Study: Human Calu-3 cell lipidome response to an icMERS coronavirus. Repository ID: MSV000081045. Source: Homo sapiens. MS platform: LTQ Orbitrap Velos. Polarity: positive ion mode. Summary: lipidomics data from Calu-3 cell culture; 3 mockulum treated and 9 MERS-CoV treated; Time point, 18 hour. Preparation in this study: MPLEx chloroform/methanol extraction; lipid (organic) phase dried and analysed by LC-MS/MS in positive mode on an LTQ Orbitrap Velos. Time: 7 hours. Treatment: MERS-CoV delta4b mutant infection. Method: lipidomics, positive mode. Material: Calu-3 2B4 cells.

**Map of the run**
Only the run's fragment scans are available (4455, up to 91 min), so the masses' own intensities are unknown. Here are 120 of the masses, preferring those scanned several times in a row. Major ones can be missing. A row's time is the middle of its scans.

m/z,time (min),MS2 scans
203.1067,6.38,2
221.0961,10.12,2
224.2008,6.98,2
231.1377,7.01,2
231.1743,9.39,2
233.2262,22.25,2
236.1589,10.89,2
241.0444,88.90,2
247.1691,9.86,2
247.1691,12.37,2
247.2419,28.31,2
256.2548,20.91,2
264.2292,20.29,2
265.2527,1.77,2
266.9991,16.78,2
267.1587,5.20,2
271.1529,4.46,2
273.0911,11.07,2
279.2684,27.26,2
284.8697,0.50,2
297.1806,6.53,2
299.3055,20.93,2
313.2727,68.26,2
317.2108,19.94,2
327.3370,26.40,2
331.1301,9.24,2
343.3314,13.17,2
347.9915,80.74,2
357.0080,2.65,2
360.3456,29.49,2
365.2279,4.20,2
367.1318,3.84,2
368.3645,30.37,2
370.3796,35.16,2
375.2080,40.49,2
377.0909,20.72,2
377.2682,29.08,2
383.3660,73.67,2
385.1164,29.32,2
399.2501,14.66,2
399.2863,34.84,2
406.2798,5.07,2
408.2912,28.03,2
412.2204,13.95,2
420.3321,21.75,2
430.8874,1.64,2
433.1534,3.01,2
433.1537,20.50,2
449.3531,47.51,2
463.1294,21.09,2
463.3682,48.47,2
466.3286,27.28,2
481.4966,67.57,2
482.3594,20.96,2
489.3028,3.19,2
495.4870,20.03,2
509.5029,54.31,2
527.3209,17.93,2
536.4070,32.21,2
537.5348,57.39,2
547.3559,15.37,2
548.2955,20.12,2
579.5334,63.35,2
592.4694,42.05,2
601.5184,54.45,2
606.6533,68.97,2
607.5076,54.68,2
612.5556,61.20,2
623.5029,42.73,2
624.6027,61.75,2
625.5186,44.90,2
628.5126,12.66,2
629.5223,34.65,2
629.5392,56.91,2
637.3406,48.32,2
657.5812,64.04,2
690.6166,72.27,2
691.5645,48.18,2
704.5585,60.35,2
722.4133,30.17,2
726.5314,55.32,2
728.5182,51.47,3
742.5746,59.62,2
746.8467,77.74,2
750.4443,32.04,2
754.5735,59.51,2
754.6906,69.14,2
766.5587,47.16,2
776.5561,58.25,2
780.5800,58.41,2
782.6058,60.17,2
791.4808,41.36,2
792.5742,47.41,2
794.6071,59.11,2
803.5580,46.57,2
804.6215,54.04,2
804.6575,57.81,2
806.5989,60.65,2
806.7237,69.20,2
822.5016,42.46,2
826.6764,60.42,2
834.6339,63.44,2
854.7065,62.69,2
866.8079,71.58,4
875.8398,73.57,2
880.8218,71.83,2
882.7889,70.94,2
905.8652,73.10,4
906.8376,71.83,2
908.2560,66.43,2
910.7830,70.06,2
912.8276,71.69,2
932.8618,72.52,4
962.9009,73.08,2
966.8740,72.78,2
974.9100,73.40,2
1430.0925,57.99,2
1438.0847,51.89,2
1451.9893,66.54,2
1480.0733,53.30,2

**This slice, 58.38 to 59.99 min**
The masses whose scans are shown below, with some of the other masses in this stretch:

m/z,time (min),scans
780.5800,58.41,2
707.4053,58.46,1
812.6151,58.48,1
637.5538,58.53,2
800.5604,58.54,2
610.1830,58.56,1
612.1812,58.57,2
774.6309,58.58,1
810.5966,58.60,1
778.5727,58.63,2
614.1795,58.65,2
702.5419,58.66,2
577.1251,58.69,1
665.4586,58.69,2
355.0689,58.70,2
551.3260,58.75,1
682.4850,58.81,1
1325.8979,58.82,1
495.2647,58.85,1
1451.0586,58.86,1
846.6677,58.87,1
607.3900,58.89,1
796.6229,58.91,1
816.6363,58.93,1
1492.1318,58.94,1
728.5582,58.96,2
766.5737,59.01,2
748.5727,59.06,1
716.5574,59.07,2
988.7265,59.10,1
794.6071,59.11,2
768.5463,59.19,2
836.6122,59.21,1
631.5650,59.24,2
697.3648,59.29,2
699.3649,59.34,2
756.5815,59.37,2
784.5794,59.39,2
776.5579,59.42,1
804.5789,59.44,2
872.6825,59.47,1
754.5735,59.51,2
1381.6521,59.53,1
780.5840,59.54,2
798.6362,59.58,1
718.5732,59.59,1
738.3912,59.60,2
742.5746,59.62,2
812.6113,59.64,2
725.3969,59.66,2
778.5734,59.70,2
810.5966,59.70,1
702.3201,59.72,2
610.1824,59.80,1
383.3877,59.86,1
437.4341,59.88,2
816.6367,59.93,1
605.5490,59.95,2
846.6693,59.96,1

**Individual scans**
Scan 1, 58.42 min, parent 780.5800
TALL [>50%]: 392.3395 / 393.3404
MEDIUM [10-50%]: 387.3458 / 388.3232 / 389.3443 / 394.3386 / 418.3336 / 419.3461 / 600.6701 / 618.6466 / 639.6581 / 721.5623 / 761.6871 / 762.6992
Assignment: The ion is C45H81NO7P+. What was isolated is the M+2 isotope of that ion.

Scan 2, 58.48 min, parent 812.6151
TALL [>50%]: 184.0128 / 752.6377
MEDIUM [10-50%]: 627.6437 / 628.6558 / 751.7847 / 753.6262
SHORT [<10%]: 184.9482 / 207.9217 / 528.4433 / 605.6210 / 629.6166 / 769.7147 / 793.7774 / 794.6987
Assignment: The ion is C46H87NO8P+. This scan alone may not settle the call.

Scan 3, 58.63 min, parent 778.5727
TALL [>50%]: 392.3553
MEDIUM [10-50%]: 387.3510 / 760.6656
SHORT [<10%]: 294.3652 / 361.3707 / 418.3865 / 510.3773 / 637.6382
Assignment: Best ion formula, uncertain: C45H81NO7P+.
Assigned peaks:
387.3510 C26H45NO+•

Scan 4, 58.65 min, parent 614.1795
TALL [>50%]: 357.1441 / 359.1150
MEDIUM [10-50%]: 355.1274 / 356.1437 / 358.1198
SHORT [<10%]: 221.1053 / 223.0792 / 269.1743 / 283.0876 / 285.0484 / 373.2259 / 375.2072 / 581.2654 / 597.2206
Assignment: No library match. Formula candidates: C29H32N3O10S+, score 0.10.

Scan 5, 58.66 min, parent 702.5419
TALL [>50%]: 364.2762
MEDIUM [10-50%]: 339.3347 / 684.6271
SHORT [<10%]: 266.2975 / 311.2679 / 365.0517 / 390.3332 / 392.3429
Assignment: The ion is C39H77NO7P+. Confidence 0.97. Likely class: Glycerophospholipids. This scan alone may not settle the call.

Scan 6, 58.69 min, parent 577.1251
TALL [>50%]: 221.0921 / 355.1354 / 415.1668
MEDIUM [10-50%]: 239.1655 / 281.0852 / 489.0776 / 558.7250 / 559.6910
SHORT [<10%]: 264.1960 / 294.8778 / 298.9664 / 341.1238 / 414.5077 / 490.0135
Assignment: Reads as siloxane background ion. This scan alone may not settle the call. Confidence 0.93.

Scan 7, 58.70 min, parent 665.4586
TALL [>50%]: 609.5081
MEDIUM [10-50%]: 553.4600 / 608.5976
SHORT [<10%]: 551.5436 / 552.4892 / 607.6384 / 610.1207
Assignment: Best ion formula, uncertain: C42H64O4P+. What was isolated is the M+2 isotope of that ion.

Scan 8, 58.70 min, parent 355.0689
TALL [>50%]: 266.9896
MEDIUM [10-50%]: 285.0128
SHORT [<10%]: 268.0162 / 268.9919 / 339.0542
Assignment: Reads as siloxane background ion. This scan alone may not settle the call. Confidence 0.93.

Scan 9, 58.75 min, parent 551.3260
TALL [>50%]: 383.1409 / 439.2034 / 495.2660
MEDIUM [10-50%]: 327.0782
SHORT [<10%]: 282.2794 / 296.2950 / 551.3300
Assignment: [M+H]+ of C34H47O4P; best candidate, uncertain: bis(2,4-ditert-butylphenyl) phenyl phosphate, CC(C)(C)c1ccc(OP(=O)(Oc2ccccc2)Oc2ccc(C(C)(C)C)cc2C(C)(C)C)c(C(C)(C)C)c1. Confidence 0.55. Likely class: Organic phosphoric acids and derivatives.
Chance of each structure for C34H47O4P [M+H]+:
bis(2,4-ditert-butylphenyl) phenyl phosphate, CC(C)(C)c1ccc(OP(=O)(Oc2ccccc2)Oc2ccc(C(C)(C)C)cc2C(C)(C)C)c(C(C)(C)C)c1: 0.55
other: 0.45
Assigned peaks:
327.0782 C18H16O4P+
383.1409 C22H24O4P+ (loss of C12H24)
439.2034 C26H32O4P+ (loss of C8H16)
495.2660 C30H40O4P+ (loss of C4H8)
551.3300 precursor

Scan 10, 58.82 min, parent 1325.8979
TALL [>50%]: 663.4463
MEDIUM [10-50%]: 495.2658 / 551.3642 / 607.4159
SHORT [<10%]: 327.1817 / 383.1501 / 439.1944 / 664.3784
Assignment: Best ion formula, uncertain: C84H127O8P2+. Another ion of the same compound would help confirm this. Much of the strong signal is not assigned to this ion.

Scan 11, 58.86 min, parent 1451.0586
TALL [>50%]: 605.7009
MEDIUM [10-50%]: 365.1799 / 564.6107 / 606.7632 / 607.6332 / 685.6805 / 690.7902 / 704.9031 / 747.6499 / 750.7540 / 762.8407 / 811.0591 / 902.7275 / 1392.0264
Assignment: Best ion formula, uncertain: C79H154NO17P2+. This scan alone may not settle the call. Much of the strong signal is not assigned to this ion.

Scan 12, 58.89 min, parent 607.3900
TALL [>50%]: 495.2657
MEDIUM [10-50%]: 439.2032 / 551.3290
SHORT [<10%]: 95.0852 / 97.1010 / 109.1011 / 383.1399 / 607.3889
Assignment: Ion C38H56O4P+, likely [M+H]+ of C38H55O4P; structure open. Confidence 0.88. Likely class: Organic phosphoric acids and derivatives.
Chance of each structure for C38H55O4P [M+H]+:
CC(C)(C)c1ccc(OP(=O)(Oc2ccc(C(C)(C)C)cc2C(C)(C)C)Oc2ccc(C(C)(C)C)cc2C(C)(C)C)cc1 (in silico): 0.16
(2-tert-butylphenyl) bis(2,4-ditert-butylphenyl) phosphate, CC(C)(C)c1ccc(OP(=O)(Oc2ccccc2C(C)(C)C)Oc2ccc(C(C)(C)C)cc2C(C)(C)C)c(C(C)(C)C)c1: 0.04
other: 0.80
Assigned peaks:
439.2032 C26H32O4P+ (loss of C12H24)
495.2657 C30H40O4P+ (loss of C8H16)
551.3290 C34H48O4P+ (loss of C4H8)
607.3889 precursor

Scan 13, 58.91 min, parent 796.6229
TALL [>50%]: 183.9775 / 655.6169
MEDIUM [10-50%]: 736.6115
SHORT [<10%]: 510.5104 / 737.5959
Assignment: Best ion formula, uncertain: C46H87NO7P+. This scan alone may not settle the call. Confidence 0.70.
Assigned peaks:
655.6169 C41H84O3P+ (loss of C5H3NO4)

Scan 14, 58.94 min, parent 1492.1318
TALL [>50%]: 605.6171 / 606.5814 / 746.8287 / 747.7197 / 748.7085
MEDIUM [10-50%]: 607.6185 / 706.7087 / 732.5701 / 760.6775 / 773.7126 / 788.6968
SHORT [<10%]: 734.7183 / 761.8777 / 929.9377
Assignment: Best ion formula, uncertain: C82H161N2O16P2+. Another ion of the same compound would help confirm this. Much of the strong signal is not assigned to this ion.

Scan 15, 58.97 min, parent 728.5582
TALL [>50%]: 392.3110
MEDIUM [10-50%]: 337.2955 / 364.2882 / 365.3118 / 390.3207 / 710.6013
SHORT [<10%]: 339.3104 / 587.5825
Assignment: Best ion formula, uncertain: C41H79NO7P+. This scan alone may not settle the call.

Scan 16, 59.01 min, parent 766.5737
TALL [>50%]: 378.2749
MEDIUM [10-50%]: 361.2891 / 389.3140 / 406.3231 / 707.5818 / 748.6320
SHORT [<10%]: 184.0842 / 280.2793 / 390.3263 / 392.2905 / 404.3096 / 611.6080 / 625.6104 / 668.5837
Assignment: Best ion formula, uncertain: C44H81NO7P+. Confidence 0.75. Likely class: Glycerophospholipids.
Assigned peaks:
361.2891 C27H37+
378.2749 C19H41NO4P+

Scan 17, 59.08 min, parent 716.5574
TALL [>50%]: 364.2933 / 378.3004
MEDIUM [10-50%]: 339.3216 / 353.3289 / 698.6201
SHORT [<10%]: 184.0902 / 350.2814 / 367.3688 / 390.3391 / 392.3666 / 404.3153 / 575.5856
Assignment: Ion C40H79NO7P+, likely [M+H]+ of C40H78NO7P; structure open. Confidence 0.93. Likely class: Glycerophospholipids. This scan alone may not settle the call.
Assigned peaks:
350.2814 C18H41NO3P+
378.3004 C23H40NO3+

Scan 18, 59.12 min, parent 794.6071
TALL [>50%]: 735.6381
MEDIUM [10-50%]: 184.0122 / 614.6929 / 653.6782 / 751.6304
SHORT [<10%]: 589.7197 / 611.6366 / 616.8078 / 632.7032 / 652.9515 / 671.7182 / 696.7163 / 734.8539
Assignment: Best ion formula, uncertain: C46H85NO7P+.

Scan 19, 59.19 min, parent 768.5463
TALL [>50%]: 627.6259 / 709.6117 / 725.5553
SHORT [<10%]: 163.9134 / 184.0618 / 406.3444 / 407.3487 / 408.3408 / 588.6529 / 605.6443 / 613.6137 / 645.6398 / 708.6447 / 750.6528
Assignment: Best ion formula, uncertain: C41H80NNaO8P+. This scan alone may not settle the call. Much of the strong signal is not assigned to this ion.

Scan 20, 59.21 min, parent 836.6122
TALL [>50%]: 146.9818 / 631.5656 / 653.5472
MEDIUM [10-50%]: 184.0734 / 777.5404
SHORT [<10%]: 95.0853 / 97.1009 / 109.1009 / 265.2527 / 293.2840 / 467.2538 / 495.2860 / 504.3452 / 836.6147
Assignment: Ion C46H88NNaO8P+, likely [M+Na]+ of C46H88NO8P; structure open. Confidence 0.82. Likely class: Glycerophospholipids. This scan alone may not settle the call.
Assigned peaks:
146.9818 C2H5NaO4P+
467.2538 C23H41NaO6P+
777.5404 C43H79NaO8P+ (loss of C3H9N)
836.6147 precursor

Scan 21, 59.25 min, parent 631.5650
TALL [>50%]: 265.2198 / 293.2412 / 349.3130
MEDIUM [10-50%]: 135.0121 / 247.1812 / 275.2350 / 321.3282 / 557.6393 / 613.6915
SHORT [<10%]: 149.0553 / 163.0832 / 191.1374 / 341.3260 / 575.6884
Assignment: Best ion formula, uncertain: C41H75O4+. This scan alone may not settle the call.

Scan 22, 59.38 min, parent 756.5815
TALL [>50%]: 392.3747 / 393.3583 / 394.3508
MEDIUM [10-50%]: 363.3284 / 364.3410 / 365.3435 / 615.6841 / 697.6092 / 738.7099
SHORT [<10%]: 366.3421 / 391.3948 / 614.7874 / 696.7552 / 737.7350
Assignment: Best ion formula, uncertain: C43H81NO7P+. What was isolated is the M+2 isotope of that ion.

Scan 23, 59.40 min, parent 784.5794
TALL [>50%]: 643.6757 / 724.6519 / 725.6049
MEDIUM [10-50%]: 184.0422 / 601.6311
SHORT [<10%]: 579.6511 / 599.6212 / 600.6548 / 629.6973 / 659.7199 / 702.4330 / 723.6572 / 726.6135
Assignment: Best ion formula, uncertain: C42H84NNaO8P+. Another ion of the same compound would help confirm this. Much of the strong signal is not assigned to this ion.

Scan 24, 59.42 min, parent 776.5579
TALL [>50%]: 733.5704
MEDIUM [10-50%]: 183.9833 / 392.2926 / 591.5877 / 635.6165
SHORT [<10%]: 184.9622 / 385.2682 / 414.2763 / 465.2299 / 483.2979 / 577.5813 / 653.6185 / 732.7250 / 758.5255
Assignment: Best ion formula, uncertain: C45H79NO7P+. Much of the strong signal is not assigned to this ion.

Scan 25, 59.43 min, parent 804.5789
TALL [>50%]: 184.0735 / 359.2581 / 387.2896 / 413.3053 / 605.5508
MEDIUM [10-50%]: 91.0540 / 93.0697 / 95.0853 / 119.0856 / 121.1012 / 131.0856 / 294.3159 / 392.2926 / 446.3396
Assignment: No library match. Formula: undetermined. Small ions: 131.0856 C10H11+, 121.1012 C9H13+, 119.0856 C9H11+, 95.0853 C7H11+, 93.0697 C7H9+, 91.0540 C7H7+. Possible markers: 91.0540 (benzyl or tropylium).

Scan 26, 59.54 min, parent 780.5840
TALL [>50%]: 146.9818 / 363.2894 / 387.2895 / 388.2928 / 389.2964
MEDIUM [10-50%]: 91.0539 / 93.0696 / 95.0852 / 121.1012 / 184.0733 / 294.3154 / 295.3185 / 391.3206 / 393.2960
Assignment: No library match. Formula: undetermined. Small ions: 121.1012 C9H13+, 95.0852 C7H11+, 93.0696 C7H9+, 91.0539 C7H7+. Possible markers: 91.0539 (benzyl or tropylium).

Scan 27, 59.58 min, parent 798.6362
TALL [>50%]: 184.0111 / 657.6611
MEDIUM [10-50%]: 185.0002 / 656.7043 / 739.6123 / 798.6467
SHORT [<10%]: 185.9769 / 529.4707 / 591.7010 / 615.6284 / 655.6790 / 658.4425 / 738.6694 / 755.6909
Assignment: Best ion formula, uncertain: C46H89NO7P+. This scan alone may not settle the call. Much of the strong signal is not assigned to this ion.

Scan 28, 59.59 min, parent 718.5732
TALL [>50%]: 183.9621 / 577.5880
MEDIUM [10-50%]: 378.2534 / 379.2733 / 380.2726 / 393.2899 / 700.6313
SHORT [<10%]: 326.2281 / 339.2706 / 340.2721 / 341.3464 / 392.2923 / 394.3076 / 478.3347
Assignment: The ion is C40H81NO7P+. This scan alone may not settle the call.

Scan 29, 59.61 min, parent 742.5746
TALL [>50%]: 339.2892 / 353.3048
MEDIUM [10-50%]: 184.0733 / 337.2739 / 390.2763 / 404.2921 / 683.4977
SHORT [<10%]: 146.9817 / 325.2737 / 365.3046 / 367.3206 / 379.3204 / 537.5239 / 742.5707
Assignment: Best ion formula, uncertain: C42H81NO7P+.
Assigned peaks:
184.0733 C5H15NO4P+
325.2737 C20H37O3+
337.2739 C21H37O3+
339.2892 C21H39O3+
353.3048 C22H41O3+
365.3046 C23H41O3+
367.3206 C23H43O3+
379.3204 C24H43O3+
390.2763 C20H41NO4P+
404.2921 C21H43NO4P+
537.5239 C35H69O3+
683.4977 C39H72O7P+ (loss of C3H9N)
742.5707 precursor

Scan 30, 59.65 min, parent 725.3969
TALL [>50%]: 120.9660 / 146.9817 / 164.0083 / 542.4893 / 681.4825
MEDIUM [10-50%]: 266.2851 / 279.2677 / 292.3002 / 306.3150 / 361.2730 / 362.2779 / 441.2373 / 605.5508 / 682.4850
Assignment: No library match. Formula: undetermined.

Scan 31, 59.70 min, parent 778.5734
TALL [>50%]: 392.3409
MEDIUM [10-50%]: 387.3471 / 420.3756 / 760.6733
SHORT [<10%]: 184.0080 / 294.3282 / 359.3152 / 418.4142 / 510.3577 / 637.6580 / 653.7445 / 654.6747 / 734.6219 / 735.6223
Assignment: The ion is C45H81NO7P+. Confidence 0.98. Likely class: Glycerophospholipids. This scan alone may not settle the call.
Assigned peaks:
359.3152 C21H43O4+
387.3471 C23H47O4+

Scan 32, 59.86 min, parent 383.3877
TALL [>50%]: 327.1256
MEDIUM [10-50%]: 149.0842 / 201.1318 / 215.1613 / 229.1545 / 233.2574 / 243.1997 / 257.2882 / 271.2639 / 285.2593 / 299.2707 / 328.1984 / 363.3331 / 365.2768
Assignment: Best ion formula, uncertain: C25H51O2+. Much of the strong signal is not assigned to this ion.

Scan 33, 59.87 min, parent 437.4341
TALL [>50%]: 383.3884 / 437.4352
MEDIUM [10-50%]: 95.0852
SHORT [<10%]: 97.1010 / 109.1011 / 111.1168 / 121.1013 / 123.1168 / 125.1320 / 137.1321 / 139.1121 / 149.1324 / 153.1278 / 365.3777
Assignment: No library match. Formula candidates: C29H57O2+, score 0.88. If C29H57O2+: assigned ions: 383.3884 C25H51O2+, 365.3777 C25H49O+, 153.1278 C10H17O+, 149.1324 C11H17+, 139.1121 C9H15O+, 137.1321 C10H17+, 125.1320 C9H17+, 123.1168 C9H15+, 111.1168 C8H15+, 109.1011 C8H13+, 97.1010 C7H13+, 95.0852 C7H11+.

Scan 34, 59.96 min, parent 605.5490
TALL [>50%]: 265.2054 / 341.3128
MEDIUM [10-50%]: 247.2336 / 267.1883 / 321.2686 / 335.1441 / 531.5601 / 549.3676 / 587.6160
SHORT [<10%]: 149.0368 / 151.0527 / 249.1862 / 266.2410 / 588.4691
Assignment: The ion is C39H73O4+. This scan alone may not settle the call.

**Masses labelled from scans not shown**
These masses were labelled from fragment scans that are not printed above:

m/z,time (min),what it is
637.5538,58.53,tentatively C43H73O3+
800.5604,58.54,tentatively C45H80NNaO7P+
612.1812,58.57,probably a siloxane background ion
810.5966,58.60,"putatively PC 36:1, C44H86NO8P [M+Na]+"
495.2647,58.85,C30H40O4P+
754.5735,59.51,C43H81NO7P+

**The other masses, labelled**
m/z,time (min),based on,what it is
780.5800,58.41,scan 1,perhaps an isotope peak of C45H81NO7P+
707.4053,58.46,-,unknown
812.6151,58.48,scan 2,probably C46H87NO8P+
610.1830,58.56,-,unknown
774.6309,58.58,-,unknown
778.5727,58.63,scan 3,tentatively C45H81NO7P+
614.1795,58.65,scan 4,unknown
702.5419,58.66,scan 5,probably C39H77NO7P+
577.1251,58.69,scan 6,probably a siloxane background ion
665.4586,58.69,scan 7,perhaps an isotope peak of C42H64O4P+
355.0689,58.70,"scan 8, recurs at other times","probably a siloxane background ion (perhaps background, or a peak's tail)"
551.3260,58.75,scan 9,"tentatively bis(2,4-ditert-butylphenyl) phenyl phosphate, C34H47O4P [M+H]+, usually a lab contaminant"
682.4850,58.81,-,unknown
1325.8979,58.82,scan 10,tentatively C84H127O8P2+ (the spectrum may be mixed)
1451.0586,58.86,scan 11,tentatively C79H154NO17P2+ (the spectrum may be mixed)
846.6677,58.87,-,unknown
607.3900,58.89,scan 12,probably C38H55O4P [M+H]+
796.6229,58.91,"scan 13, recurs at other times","tentatively C46H87NO7P+ (perhaps background, or a peak's tail)"
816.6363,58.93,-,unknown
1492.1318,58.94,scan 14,tentatively C82H161N2O16P2+ (the spectrum may be mixed)
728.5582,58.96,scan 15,tentatively C41H79NO7P+
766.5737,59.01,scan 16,tentatively C44H81NO7P+
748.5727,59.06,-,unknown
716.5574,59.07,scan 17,probably C40H78NO7P [M+H]+
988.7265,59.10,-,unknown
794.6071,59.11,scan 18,tentatively C46H85NO7P+
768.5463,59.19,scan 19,tentatively C41H80NNaO8P+ (the spectrum may be mixed)
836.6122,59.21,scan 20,probably C46H88NO8P [M+Na]+
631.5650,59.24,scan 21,tentatively C41H75O4+
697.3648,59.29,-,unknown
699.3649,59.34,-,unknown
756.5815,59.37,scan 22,perhaps an isotope peak of C43H81NO7P+
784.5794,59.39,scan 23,tentatively C42H84NNaO8P+ (the spectrum may be mixed)
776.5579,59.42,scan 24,tentatively C45H79NO7P+ (the spectrum may be mixed)
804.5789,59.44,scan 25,unknown
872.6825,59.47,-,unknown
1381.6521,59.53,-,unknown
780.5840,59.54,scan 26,unknown
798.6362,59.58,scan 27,tentatively C46H89NO7P+ (the spectrum may be mixed)
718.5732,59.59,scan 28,probably C40H81NO7P+
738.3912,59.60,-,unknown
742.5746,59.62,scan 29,tentatively C42H81NO7P+
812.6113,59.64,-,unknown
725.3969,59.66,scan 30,unknown
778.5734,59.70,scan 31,probably C45H81NO7P+
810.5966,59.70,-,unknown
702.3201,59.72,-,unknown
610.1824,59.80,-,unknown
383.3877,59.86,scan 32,tentatively C25H51O2+ (the spectrum may be mixed)
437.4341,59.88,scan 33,unknown
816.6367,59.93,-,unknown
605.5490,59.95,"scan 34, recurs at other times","probably C39H73O4+ (perhaps background, or a peak's tail)"
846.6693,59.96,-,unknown